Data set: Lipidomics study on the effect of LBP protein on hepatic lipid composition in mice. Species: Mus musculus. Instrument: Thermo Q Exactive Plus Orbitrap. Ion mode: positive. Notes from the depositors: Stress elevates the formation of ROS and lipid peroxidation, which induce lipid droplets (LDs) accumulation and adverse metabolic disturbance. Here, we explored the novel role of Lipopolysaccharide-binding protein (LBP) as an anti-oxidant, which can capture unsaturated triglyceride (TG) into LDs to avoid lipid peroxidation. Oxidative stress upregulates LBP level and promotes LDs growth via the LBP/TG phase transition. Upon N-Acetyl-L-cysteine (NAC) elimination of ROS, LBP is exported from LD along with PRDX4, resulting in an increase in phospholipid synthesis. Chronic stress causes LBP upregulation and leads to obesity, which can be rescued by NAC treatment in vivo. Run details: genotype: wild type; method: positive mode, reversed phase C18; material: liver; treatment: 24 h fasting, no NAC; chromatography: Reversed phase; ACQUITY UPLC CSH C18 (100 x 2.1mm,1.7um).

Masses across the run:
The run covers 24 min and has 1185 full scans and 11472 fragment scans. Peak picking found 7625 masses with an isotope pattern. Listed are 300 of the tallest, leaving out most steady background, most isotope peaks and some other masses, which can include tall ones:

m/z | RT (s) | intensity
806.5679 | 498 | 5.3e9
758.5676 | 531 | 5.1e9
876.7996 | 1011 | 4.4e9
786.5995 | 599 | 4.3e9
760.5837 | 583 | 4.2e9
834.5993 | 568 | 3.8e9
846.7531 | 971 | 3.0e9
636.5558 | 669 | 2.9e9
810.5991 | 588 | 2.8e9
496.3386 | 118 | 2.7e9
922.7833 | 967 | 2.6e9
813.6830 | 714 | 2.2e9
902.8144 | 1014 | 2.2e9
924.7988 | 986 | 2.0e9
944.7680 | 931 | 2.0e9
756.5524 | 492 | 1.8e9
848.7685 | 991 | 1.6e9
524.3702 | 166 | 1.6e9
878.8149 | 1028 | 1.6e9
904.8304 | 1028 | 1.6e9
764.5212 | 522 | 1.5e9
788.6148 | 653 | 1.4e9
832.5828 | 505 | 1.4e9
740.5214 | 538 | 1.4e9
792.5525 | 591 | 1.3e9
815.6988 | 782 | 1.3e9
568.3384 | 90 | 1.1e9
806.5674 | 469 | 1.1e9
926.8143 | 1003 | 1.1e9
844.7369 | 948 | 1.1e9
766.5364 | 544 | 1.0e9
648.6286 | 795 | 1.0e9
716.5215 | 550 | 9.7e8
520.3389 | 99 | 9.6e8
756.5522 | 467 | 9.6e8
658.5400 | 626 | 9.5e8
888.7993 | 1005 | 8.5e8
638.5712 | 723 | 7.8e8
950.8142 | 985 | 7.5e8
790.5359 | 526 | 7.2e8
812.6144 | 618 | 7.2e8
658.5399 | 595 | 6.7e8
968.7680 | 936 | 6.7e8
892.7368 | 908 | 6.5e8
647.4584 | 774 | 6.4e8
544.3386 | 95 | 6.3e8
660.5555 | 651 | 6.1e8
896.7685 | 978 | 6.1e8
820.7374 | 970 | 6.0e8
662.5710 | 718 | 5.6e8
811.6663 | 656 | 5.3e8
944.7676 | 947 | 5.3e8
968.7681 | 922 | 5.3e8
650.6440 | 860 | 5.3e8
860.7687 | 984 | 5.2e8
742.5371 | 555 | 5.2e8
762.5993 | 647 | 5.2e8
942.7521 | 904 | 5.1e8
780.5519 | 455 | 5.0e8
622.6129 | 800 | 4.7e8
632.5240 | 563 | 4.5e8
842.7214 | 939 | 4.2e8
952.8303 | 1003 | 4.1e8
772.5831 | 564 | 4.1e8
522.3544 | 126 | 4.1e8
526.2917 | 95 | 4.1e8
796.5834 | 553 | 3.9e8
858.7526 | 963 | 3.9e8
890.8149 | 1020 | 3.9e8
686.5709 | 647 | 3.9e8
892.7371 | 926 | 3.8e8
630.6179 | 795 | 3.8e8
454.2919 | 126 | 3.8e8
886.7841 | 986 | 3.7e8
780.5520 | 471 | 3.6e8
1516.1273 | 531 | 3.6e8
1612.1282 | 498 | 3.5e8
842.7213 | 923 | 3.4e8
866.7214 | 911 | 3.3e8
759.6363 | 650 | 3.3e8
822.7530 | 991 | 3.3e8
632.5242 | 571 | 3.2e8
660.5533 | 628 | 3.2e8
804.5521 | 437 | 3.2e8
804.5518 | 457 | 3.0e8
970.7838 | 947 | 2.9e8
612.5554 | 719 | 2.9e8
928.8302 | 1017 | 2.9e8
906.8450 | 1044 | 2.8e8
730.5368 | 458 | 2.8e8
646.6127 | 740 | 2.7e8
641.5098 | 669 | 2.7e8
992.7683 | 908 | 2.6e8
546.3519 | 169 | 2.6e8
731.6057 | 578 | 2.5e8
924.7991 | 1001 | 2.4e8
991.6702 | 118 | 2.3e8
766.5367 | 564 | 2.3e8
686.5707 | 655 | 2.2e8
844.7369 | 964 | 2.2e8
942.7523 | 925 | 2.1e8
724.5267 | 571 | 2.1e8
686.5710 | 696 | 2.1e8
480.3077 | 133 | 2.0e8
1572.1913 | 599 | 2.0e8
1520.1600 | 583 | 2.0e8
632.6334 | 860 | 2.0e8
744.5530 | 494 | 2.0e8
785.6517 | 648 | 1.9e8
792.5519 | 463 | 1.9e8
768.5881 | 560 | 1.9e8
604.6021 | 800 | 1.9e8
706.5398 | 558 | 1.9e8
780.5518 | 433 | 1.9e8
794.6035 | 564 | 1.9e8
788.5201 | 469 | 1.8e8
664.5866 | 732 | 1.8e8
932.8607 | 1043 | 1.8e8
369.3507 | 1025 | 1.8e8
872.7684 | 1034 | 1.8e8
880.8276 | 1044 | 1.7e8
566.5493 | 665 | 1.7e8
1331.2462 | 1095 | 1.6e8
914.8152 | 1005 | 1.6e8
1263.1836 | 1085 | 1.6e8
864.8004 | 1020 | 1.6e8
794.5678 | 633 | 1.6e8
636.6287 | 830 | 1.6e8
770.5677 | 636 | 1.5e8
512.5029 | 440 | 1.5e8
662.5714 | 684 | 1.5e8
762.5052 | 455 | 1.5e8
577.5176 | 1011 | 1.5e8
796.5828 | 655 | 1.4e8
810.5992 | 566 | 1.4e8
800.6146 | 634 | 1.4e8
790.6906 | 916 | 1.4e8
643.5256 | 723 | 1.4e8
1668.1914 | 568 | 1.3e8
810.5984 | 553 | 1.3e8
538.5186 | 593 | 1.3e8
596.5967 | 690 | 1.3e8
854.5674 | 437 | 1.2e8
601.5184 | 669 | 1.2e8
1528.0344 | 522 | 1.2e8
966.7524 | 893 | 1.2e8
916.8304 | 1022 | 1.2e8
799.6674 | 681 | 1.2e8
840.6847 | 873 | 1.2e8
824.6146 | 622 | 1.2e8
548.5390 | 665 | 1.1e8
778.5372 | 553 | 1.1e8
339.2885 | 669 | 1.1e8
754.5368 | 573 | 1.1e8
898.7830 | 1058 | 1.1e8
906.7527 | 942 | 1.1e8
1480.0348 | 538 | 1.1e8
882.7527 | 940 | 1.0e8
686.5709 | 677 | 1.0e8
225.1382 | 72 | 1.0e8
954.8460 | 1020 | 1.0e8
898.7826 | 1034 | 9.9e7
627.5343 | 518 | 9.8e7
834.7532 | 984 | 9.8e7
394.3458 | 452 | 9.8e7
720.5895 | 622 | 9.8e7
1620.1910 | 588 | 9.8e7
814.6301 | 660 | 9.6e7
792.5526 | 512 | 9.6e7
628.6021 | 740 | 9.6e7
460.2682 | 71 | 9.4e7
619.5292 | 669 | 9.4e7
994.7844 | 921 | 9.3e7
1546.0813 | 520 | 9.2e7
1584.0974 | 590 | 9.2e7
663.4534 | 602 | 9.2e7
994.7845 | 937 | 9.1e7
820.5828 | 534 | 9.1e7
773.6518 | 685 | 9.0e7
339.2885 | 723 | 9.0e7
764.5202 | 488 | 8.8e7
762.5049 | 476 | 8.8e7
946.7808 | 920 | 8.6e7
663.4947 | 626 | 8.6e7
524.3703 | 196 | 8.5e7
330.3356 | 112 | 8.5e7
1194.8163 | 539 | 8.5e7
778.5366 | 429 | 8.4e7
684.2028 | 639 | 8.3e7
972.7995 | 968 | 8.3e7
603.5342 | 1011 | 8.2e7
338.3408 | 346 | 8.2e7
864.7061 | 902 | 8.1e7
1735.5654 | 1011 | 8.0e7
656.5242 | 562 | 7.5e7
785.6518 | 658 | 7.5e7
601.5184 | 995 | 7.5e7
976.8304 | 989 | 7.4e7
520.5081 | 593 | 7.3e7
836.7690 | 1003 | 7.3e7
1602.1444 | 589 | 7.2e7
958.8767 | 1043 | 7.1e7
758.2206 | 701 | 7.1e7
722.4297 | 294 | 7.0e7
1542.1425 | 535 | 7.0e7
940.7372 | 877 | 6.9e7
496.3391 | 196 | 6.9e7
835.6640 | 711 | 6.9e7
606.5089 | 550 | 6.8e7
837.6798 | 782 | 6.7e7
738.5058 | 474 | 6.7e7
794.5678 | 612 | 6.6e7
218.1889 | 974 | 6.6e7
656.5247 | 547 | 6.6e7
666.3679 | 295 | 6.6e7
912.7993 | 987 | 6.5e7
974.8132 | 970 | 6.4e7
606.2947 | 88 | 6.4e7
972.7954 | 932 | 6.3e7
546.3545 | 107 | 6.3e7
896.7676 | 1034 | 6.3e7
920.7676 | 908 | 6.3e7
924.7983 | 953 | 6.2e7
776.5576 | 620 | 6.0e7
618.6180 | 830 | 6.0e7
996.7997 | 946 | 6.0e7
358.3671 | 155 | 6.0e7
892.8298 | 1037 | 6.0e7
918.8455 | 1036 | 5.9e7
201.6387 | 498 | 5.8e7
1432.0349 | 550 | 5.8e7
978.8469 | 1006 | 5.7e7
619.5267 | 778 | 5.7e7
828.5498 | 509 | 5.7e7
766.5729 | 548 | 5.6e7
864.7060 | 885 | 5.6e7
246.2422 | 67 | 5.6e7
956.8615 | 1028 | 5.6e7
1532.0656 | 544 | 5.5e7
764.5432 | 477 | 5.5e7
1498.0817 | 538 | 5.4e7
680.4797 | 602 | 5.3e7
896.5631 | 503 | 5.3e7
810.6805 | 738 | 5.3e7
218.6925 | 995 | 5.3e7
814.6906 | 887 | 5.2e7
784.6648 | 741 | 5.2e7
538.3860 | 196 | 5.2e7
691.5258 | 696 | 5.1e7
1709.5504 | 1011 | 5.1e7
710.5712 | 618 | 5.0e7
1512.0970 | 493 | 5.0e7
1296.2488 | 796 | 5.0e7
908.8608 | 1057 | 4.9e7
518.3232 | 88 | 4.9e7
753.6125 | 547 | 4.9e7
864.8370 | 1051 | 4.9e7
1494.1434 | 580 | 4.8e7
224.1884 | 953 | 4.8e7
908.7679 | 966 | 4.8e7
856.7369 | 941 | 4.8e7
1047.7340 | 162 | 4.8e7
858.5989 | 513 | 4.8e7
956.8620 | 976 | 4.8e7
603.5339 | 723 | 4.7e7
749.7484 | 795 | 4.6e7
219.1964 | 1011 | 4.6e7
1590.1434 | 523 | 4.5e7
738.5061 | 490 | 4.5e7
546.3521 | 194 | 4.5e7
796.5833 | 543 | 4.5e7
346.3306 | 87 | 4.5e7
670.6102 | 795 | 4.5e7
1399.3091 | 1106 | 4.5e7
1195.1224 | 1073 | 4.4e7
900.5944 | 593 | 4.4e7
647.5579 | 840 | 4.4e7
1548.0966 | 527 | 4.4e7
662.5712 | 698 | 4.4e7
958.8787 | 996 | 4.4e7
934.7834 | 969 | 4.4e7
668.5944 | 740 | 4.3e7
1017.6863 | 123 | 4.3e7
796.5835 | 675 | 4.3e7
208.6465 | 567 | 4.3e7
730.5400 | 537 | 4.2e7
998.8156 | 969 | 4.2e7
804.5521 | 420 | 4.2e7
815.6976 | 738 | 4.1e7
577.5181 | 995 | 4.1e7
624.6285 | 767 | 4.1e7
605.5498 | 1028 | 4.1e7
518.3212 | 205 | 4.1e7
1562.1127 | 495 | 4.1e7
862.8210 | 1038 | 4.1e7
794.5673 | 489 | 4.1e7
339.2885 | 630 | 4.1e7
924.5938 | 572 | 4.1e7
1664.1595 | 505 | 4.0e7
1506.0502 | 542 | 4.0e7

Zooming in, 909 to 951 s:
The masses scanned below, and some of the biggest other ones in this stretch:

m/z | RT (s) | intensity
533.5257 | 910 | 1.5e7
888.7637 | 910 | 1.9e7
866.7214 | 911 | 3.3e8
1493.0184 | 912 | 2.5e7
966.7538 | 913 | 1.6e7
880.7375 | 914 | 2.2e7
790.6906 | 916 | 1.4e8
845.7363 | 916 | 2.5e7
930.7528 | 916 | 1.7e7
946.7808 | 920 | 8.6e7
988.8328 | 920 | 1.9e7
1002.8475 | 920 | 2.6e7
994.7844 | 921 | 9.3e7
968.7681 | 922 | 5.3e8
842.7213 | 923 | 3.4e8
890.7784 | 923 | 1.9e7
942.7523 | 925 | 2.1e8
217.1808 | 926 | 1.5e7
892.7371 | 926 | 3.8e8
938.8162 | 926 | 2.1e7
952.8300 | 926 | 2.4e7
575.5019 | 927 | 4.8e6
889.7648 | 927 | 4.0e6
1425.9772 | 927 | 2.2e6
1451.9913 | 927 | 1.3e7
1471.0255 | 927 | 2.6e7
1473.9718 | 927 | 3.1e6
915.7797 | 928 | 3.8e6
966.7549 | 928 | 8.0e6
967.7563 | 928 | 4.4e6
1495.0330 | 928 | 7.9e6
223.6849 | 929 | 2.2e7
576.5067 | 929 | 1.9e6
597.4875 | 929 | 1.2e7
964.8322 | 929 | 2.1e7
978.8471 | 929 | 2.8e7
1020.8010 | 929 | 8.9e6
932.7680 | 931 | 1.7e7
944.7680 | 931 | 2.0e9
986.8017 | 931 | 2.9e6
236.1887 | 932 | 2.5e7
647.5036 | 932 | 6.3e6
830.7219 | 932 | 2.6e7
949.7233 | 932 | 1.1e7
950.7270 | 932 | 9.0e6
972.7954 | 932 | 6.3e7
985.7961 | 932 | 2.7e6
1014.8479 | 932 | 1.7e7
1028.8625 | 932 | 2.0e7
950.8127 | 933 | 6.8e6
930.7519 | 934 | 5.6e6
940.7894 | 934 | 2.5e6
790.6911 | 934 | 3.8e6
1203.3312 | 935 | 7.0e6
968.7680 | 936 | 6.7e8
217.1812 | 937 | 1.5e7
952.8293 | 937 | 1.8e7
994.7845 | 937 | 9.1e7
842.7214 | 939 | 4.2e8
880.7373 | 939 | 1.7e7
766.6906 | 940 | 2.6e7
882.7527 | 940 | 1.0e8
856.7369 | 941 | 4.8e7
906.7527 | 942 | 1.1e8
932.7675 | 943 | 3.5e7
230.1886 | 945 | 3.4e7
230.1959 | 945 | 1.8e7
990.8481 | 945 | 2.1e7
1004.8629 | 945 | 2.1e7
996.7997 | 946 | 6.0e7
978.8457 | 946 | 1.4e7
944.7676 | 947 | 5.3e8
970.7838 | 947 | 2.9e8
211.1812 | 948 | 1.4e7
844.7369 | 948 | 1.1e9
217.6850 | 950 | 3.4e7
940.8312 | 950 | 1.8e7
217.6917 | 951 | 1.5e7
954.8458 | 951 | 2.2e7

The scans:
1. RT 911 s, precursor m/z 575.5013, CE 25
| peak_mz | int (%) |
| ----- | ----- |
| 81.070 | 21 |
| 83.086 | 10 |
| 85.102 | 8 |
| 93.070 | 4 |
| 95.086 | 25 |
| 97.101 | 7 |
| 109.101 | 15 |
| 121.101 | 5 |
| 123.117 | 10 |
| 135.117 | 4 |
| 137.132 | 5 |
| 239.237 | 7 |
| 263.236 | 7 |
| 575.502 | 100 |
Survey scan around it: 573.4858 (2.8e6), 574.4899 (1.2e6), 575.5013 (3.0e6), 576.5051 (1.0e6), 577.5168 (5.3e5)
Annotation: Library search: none. Tentative formulas, best first: C37H67O4+, score 0.90. If right, neutral C37H66O4, [M+H]+. If C37H67O4+: assigned ions: 239.237 C16H31O+, 137.132 C10H17+, 135.117 C10H15+, 123.117 C9H15+, 121.101 C9H13+, 109.101 C8H13+, 97.101 C7H13+, 95.086 C7H11+, 93.070 C7H9+, 85.102 C6H13+, 83.086 C6H11+, 81.070 C6H9+.

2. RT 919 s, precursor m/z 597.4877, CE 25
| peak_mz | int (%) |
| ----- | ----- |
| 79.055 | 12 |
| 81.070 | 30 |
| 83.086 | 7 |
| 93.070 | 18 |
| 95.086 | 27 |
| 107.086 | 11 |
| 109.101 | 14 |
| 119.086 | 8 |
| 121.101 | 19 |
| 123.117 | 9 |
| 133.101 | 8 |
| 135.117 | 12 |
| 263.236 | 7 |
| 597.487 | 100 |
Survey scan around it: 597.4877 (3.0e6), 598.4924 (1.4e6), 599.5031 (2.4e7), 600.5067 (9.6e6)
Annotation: Ion formula C39H65O4+; adduct and structure open.
Annotated peaks: 597.487 precursor; 135.117 C10H15+; 133.101 C10H13+; 123.117 C9H15+; 121.101 C9H13+; 119.086 C9H11+; 109.101 C8H13+; 107.086 C8H11+; 95.086 C7H11+; 93.070 C7H9+; 83.086 C6H11+; 81.070 C6H9+; 79.055 C6H7+

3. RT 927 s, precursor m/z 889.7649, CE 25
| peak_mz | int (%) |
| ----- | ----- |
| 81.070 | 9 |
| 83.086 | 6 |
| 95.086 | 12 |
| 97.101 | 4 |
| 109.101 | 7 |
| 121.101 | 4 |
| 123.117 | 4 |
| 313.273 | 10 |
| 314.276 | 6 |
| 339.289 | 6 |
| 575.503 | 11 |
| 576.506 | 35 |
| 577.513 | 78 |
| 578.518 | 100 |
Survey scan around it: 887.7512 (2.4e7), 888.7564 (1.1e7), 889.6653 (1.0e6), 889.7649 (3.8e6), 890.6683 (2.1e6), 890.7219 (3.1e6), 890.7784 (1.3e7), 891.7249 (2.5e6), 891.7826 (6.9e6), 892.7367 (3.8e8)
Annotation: Ion formula C55H102NO7+; adduct and structure open. The selected precursor is its M+1 isotope peak.

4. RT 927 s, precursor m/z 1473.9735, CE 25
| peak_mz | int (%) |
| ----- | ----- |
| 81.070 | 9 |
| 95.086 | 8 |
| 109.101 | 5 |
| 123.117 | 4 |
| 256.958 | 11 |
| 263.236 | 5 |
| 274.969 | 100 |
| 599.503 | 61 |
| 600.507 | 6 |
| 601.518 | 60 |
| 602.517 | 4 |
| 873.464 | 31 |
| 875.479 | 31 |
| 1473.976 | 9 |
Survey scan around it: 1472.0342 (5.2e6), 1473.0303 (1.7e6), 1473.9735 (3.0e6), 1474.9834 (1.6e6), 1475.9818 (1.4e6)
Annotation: Probably CL 72:7, C81H144O17P2, as [M+Na]+. Much of the strong signal is not assigned to this ion.

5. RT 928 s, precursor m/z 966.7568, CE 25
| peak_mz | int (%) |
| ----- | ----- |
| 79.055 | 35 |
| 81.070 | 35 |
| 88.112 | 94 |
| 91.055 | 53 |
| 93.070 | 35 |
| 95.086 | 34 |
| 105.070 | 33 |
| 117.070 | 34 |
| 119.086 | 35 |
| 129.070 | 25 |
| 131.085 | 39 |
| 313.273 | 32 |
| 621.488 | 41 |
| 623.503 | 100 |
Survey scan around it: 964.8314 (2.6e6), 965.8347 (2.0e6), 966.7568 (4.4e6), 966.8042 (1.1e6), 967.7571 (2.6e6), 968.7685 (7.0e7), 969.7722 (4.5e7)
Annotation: Ion formula C63H100NO6+; adduct and structure open.
Annotated peaks: 623.503 C41H67O4+; 621.488 C41H65O4+; 313.273 C19H37O3+; 131.085 C10H11+; 129.070 C10H9+; 119.086 C9H11+; 117.070 C9H9+; 105.070 C8H9+; 95.086 C7H11+; 93.070 C7H9+; 91.055 C7H7+; 81.070 C6H9+; 79.055 C6H7+

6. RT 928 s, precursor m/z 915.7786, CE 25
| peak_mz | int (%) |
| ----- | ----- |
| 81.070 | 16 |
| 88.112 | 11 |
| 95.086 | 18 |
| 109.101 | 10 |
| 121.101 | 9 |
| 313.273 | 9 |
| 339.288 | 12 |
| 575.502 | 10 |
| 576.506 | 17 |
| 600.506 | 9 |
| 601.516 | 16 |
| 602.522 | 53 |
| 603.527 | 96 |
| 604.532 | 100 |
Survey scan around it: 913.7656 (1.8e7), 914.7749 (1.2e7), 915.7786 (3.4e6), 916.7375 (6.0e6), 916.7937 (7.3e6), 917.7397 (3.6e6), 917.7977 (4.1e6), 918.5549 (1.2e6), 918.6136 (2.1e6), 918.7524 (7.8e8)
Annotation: Best ion formula, uncertain: C57H104NO7+. The selected precursor is its M+1 isotope peak.

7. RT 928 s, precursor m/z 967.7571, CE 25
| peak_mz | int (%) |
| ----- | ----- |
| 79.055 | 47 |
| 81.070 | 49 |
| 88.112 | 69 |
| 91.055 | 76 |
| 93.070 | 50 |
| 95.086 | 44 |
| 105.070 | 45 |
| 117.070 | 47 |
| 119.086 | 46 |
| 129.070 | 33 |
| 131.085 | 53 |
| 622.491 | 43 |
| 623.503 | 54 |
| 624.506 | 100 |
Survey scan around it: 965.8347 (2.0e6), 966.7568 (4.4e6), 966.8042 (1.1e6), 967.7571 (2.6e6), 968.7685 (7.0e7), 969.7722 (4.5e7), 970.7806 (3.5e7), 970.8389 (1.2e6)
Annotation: Ion formula C63H100NO6+; adduct and structure open. Likely class: Glycerolipids. The selected precursor is its M+1 isotope peak.

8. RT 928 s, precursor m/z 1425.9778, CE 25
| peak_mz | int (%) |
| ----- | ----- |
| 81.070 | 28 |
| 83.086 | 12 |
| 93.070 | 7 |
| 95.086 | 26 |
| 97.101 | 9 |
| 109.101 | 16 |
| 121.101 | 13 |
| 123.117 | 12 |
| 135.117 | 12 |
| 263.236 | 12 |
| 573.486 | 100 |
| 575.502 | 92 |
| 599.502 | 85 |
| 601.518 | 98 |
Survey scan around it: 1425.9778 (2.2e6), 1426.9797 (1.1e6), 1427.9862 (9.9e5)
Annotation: Ion formula C79H143O17P2+; adduct and structure open. Much of the strong signal is not assigned to this ion.

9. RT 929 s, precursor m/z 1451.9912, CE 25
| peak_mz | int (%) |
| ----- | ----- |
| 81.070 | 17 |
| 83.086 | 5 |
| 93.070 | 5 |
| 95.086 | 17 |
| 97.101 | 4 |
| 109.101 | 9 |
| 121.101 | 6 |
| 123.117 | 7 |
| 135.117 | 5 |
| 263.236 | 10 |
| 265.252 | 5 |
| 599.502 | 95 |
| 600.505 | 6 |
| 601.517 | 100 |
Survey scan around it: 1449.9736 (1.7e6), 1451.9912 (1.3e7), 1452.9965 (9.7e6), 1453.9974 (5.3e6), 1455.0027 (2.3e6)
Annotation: Comes out with scan 4, and together they fit one molecule, C81H144O17P2, as [M+Na]+ there and [M+H]+ here. That would make the ion C81H145O17P2+.

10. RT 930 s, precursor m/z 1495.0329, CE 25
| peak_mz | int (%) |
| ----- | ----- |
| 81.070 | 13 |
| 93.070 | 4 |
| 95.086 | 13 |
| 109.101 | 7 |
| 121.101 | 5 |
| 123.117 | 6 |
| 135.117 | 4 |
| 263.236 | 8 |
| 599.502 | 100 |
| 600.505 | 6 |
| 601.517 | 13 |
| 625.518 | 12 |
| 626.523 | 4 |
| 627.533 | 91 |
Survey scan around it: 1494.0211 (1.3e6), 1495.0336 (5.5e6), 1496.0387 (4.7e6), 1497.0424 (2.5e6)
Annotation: Best ion formula, uncertain: C83H150NO17P2+. Much of the strong signal is not assigned to this ion.

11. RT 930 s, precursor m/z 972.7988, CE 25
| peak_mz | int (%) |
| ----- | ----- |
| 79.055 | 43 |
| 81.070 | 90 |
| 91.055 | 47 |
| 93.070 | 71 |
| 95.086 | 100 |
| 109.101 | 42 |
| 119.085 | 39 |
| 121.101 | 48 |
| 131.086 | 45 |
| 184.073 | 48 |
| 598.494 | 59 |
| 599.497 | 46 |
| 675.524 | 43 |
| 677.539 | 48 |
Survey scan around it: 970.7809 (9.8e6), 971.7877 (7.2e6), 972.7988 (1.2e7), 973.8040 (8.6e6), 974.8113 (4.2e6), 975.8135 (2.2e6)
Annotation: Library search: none. No formula scored well. Low-mass fragments fit 131.086 C10H11+, 121.101 C9H13+, 119.085 C9H11+, 109.101 C8H13+, 95.086 C7H11+, 93.070 C7H9+, 91.055 C7H7+, 81.070 C6H9+, 79.055 C6H7+.

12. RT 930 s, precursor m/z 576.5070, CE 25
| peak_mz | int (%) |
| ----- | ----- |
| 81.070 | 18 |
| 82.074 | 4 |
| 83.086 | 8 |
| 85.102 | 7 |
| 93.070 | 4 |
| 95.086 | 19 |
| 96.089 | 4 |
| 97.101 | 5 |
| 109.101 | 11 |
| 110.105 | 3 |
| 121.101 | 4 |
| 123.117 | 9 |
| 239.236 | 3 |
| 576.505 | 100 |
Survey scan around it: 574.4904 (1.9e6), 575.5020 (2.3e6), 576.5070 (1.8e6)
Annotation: Best ion formula, uncertain: C37H67O4+. The selected precursor is its M+1 isotope peak.

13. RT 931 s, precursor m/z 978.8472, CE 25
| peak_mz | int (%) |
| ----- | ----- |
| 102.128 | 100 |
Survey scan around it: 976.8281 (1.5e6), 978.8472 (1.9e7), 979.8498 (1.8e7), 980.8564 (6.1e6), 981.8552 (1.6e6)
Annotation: Ion formula C63H112NO6+; adduct and structure open. This scan alone may not settle the call.
Annotated peaks: 102.128 C6H16N+

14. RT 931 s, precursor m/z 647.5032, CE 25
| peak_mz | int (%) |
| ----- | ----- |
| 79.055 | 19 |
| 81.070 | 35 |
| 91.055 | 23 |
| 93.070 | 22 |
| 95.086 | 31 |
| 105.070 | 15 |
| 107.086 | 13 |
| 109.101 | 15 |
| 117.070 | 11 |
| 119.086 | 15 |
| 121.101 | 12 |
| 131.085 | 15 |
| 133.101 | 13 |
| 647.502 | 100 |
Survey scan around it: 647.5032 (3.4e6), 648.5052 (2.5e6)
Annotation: Likely formula C43H68O5 ([M+H-H2O]+, ion C43H67O4+).
Annotated peaks: 647.502 precursor; 133.101 C10H13+; 131.085 C10H11+; 121.101 C9H13+; 119.086 C9H11+; 117.070 C9H9+; 109.101 C8H13+; 107.086 C8H11+; 105.070 C8H9+; 95.086 C7H11+; 93.070 C7H9+; 91.055 C7H7+; 81.070 C6H9+; 79.055 C6H7+

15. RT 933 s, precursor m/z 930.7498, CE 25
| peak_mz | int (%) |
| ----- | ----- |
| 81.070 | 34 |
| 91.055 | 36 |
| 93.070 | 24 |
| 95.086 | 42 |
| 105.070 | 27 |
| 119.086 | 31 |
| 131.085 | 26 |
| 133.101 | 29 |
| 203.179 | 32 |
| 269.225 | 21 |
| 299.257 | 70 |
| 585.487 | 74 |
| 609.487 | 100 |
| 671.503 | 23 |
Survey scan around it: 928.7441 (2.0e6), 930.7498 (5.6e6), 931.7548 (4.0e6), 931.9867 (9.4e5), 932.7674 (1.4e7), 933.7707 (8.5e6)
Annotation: Lipid: TG 57:10 (C60H96O6, [M+NH4]+).
Annotated peaks: 671.503 C45H67O4+; 609.487 C40H65O4+; 585.487 C38H65O4+; 299.257 C18H35O3+; 203.179 C15H23+; 133.101 C10H13+; 131.085 C10H11+; 119.086 C9H11+; 105.070 C8H9+; 95.086 C7H11+; 93.070 C7H9+; 91.055 C7H7+; 81.070 C6H9+

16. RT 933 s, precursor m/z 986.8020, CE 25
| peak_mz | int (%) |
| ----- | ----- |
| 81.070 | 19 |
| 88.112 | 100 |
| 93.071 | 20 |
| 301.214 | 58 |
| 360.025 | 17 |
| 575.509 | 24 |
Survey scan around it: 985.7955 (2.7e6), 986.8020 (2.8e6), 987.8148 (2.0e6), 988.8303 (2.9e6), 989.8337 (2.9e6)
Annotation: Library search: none. No formula scored well. Low-mass fragments fit 93.071 C7H9+, 88.112 C5H14N+, 81.070 C6H9+.

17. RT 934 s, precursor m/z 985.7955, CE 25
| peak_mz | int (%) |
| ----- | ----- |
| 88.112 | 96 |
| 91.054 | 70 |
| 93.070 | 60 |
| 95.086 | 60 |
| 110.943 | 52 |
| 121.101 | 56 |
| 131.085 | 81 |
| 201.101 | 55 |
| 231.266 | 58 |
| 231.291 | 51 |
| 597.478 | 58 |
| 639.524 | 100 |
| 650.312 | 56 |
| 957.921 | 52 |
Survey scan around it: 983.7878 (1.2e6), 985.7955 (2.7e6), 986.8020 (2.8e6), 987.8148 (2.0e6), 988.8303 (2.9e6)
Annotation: Best ion formula, uncertain: C63H105N2O6+. Another ion of the same compound would help confirm this.
Annotated peaks: 597.478 C41H61N2O+; 131.085 C10H11+; 121.101 C9H13+; 95.086 C7H11+; 93.070 C7H9+; 91.054 C7H7+; 88.112 C5H14N+

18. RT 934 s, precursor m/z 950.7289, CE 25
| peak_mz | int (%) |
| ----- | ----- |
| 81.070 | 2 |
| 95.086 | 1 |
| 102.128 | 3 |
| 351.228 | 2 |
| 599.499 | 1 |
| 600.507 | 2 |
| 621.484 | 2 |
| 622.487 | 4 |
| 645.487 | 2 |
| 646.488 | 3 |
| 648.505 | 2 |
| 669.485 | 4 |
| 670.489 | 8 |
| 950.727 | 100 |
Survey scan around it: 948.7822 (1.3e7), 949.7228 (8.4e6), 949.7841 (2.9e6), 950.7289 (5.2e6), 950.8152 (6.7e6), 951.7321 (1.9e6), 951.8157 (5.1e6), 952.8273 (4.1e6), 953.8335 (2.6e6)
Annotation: Ion formula C61H98NaO6+; adduct and structure open. The selected precursor is its M+1 isotope peak. The spectrum may be mixed.

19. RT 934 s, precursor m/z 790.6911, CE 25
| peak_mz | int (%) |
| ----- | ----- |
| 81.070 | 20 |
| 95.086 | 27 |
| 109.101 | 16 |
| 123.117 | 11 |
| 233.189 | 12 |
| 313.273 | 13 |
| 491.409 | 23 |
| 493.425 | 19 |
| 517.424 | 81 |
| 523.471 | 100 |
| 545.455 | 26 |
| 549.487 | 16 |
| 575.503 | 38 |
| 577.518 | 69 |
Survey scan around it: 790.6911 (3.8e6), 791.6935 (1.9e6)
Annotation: triacylglycerol; TG 46:3; C49H88O6; [M+NH4]+.
Annotated peaks: 577.518 C37H69O4+; 575.503 C37H67O4+; 549.487 C35H65O4+; 545.455 C35H61O4+; 523.471 C33H63O4+; 517.424 C33H57O4+; 493.425 C31H57O4+; 491.409 C31H55O4+; 233.189 C16H25O+; 123.117 C9H15+; 109.101 C8H13+; 95.086 C7H11+; 81.070 C6H9+

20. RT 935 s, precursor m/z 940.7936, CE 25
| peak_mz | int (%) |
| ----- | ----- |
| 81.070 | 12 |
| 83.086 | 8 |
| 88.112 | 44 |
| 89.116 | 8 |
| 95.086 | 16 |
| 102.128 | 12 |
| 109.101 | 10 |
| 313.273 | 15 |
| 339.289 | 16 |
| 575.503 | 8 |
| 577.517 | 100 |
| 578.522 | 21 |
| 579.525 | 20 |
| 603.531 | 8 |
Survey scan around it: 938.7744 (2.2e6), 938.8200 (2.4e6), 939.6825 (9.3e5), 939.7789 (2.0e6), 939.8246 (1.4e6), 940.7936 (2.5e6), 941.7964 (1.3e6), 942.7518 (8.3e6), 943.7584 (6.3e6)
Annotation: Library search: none. No formula scored well. Low-mass fragments fit 109.101 C8H13+, 102.128 C6H16N+, 95.086 C7H11+, 88.112 C5H14N+, 83.086 C6H11+, 81.070 C6H9+.

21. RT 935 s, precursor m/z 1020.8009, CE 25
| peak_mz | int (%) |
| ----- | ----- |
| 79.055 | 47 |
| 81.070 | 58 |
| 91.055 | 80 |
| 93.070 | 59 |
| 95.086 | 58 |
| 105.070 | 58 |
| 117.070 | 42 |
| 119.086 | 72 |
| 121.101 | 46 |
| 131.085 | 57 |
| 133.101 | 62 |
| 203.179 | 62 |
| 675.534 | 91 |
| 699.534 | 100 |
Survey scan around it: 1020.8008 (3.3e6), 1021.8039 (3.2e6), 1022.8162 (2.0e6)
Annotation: Likely formula C67H102O6 ([M+NH4]+, ion C67H106NO6+).
Annotated peaks: 699.534 C47H71O4+; 675.534 C45H71O4+; 203.179 C15H23+; 133.101 C10H13+; 131.085 C10H11+; 121.101 C9H13+; 119.086 C9H11+; 117.070 C9H9+; 105.070 C8H9+; 95.086 C7H11+; 93.070 C7H9+; 91.055 C7H7+; 81.070 C6H9+; 79.055 C6H7+

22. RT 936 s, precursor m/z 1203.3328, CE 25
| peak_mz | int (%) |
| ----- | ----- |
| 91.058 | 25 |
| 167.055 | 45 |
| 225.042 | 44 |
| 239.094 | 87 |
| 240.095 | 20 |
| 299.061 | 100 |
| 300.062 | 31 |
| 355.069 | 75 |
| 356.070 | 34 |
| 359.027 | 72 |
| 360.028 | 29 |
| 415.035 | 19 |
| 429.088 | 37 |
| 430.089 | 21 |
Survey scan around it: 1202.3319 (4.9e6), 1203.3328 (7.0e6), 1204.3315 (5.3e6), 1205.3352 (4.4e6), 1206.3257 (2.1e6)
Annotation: Reads as siloxane background ion.

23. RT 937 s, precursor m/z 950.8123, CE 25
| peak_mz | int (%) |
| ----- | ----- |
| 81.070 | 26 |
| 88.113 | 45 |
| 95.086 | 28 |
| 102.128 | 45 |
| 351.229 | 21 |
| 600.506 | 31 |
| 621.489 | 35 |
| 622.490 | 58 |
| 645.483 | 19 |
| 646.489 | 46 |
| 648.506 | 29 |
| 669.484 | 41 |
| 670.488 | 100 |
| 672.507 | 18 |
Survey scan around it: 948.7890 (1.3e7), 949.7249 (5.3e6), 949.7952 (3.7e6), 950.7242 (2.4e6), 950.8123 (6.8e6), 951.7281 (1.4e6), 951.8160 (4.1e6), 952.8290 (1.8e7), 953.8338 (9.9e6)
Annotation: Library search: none. No formula scored well. Low-mass fragments fit 102.128 C6H16N+, 95.086 C7H11+, 88.113 C5H14N+, 81.070 C6H9+.

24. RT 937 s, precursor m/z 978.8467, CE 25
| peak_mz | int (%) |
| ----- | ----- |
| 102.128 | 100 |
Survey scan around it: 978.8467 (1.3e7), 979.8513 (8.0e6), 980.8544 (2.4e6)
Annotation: Ion formula C63H112NO6+; adduct and structure open. This scan alone may not settle the call.
Annotated peaks: 102.128 C6H16N+

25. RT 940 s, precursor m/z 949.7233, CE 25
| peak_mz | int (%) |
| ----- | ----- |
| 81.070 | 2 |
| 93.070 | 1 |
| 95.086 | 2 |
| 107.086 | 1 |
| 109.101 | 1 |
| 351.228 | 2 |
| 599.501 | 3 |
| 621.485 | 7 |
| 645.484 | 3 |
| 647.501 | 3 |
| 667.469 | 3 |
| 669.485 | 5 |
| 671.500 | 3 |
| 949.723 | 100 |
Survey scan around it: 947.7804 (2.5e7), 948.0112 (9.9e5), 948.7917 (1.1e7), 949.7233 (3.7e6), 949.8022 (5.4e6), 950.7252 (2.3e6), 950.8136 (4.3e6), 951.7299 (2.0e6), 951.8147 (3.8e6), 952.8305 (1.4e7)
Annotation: Likely formula C61H98O6 ([M+Na]+, ion C61H98NaO6+). Likely class: Glycerolipids.
Annotated peaks: 949.723 precursor; 671.500 C43H68NaO4+; 669.485 C43H66NaO4+; 667.469 C43H64NaO4+; 647.501 C41H68NaO4+; 645.484 C41H66NaO4+; 621.485 C39H66NaO4+; 599.501 C37H68NaO4+; 109.101 C8H13+; 107.086 C8H11+; 95.086 C7H11+; 93.070 C7H9+; 81.070 C6H9+

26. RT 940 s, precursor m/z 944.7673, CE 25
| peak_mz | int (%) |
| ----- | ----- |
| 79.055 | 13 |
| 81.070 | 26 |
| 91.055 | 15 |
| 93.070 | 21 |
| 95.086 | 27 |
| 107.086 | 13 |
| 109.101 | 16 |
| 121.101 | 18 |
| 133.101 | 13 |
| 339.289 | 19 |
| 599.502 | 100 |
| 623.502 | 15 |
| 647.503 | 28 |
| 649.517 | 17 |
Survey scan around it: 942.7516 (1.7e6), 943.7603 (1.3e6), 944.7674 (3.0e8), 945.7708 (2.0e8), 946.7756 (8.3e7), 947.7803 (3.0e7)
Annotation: Appears at about the same time as scan 25, and the two masses fit one molecule, C61H98O6, as [M+Na]+ there and [M+NH4]+ here. triacylglycerol; TG 58:10; C61H98O6; [M+NH4]+.
Annotated peaks: 649.517 C43H69O4+; 647.503 C43H67O4+; 623.502 C41H67O4+; 599.502 C39H67O4+; 339.289 C21H39O3+; 133.101 C10H13+; 121.101 C9H13+; 109.101 C8H13+; 107.086 C8H11+; 95.086 C7H11+; 93.070 C7H9+; 91.055 C7H7+; 81.070 C6H9+; 79.055 C6H7+

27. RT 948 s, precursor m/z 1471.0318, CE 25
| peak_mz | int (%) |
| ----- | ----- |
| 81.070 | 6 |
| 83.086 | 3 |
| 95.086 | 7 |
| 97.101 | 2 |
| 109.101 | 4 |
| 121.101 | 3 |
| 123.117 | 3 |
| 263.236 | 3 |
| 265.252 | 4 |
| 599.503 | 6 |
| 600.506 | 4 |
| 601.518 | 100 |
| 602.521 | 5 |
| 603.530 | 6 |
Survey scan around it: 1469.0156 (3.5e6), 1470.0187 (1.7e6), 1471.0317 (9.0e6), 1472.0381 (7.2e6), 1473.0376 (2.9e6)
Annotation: Ion formula C81H148NO17P2+; adduct and structure open. The selected precursor is its M+2 isotope peak.

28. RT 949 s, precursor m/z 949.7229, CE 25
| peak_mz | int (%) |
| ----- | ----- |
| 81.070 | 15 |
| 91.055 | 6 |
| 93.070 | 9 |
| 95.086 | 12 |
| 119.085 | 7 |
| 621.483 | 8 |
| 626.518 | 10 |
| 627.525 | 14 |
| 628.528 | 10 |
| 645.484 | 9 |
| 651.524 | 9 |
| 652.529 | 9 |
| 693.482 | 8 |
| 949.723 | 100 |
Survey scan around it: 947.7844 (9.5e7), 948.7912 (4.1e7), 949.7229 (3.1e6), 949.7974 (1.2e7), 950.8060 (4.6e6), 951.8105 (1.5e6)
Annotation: Comes out with scan 26, and together they fit one molecule, C61H98O6, as [M+NH4]+ there and [M+Na]+ here. So this ion is probably C61H98NaO6+.
Annotated peaks: 949.723 precursor; 645.484 C41H66NaO4+; 119.085 C9H11+; 95.086 C7H11+; 93.070 C7H9+; 91.055 C7H7+; 81.070 C6H9+

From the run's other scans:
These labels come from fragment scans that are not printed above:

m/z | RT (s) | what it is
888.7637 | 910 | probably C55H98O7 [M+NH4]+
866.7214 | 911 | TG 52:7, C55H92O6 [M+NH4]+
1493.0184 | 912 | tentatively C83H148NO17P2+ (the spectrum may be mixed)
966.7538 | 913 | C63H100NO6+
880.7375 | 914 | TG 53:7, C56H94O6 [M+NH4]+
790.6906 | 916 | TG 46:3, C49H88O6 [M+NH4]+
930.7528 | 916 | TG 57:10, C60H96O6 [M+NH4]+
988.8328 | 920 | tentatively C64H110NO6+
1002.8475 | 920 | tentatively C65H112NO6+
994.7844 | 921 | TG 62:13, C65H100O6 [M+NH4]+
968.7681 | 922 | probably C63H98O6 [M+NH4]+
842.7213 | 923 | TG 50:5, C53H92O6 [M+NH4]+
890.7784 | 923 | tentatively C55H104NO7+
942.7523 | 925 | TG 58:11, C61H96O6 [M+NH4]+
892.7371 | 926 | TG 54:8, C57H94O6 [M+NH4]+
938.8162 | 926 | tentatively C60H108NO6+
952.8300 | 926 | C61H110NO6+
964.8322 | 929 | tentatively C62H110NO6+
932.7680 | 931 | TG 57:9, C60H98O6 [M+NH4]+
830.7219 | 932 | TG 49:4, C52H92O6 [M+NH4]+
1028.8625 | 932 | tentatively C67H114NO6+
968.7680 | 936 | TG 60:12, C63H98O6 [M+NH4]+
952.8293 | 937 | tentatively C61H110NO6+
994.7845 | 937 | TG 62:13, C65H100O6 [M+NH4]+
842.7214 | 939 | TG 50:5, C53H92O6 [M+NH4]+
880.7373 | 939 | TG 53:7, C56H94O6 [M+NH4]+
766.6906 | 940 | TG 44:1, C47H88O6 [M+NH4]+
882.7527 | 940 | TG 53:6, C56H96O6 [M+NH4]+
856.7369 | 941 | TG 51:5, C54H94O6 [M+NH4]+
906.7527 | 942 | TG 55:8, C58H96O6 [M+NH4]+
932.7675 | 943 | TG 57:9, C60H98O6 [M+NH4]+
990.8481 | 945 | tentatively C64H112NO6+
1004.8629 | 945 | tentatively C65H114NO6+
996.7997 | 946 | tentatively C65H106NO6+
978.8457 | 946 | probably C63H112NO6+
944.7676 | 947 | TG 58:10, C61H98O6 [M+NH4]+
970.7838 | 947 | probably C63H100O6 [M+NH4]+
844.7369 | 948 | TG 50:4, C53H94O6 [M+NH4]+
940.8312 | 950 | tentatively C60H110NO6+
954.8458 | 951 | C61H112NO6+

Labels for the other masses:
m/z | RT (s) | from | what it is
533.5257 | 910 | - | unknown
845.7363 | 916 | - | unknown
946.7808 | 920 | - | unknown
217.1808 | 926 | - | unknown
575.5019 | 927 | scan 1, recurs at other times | unknown (perhaps background, or a peak's tail)
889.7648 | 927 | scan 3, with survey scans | probably an isotope peak of 886.7478
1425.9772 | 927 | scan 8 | probably C79H143O17P2+ (the spectrum may be mixed)
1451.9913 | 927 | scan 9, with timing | probably [M+H]+ of the molecule that gives 1473.9718 (likely CL 72:7)
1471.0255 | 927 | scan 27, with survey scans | probably an isotope peak of 1469.0184
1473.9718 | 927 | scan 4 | likely CL 72:7, C81H144O17P2 [M+Na]+ (the spectrum may be mixed)
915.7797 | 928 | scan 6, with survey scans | probably an isotope peak of 912.7615
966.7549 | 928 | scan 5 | C63H100NO6+
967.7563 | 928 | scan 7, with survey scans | probably an isotope peak of 966.7549
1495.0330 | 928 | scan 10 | tentatively C83H150NO17P2+ (the spectrum may be mixed)
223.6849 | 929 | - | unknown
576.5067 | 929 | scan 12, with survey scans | probably an isotope peak of 575.5019
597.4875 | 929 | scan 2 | C39H65O4+
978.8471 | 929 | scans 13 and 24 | probably C63H112NO6+
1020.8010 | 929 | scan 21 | probably C67H102O6 [M+NH4]+
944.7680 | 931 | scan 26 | TG 58:10, C61H98O6 [M+NH4]+
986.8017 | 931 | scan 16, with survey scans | probably an isotope peak of 985.7961
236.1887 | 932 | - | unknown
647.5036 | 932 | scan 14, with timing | C43H67O4+, probably an in-source fragment of the molecule that gives 944.7680 (TG 58:10)
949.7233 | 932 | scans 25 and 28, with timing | probably [M+Na]+ of the molecule that gives 944.7680 (TG 58:10)
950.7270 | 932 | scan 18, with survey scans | probably an isotope peak of 949.7233
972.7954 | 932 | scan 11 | unknown
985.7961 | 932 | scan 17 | tentatively C63H105N2O6+
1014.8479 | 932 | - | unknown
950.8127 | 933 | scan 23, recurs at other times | unknown (perhaps background, or a peak's tail)
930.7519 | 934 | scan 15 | TG 57:10, C60H96O6 [M+NH4]+
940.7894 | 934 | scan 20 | unknown
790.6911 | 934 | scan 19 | TG 46:3, C49H88O6 [M+NH4]+
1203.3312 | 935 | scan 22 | probably a siloxane background ion
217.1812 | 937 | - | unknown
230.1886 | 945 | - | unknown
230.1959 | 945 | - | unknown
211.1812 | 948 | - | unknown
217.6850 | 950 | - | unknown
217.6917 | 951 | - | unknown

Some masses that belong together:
- At 927 s, 2 masses probably come from one molecule, likely CL 72:7 (C81H144O17P2): 1473.9718 [M+Na]+ and 1451.9913 [M+H]+.
- At 931 s, 3 masses probably come from one molecule, TG 58:10 (C61H98O6): 944.7680 [M+NH4]+, 949.7233 [M+Na]+ and 647.5036 fragment.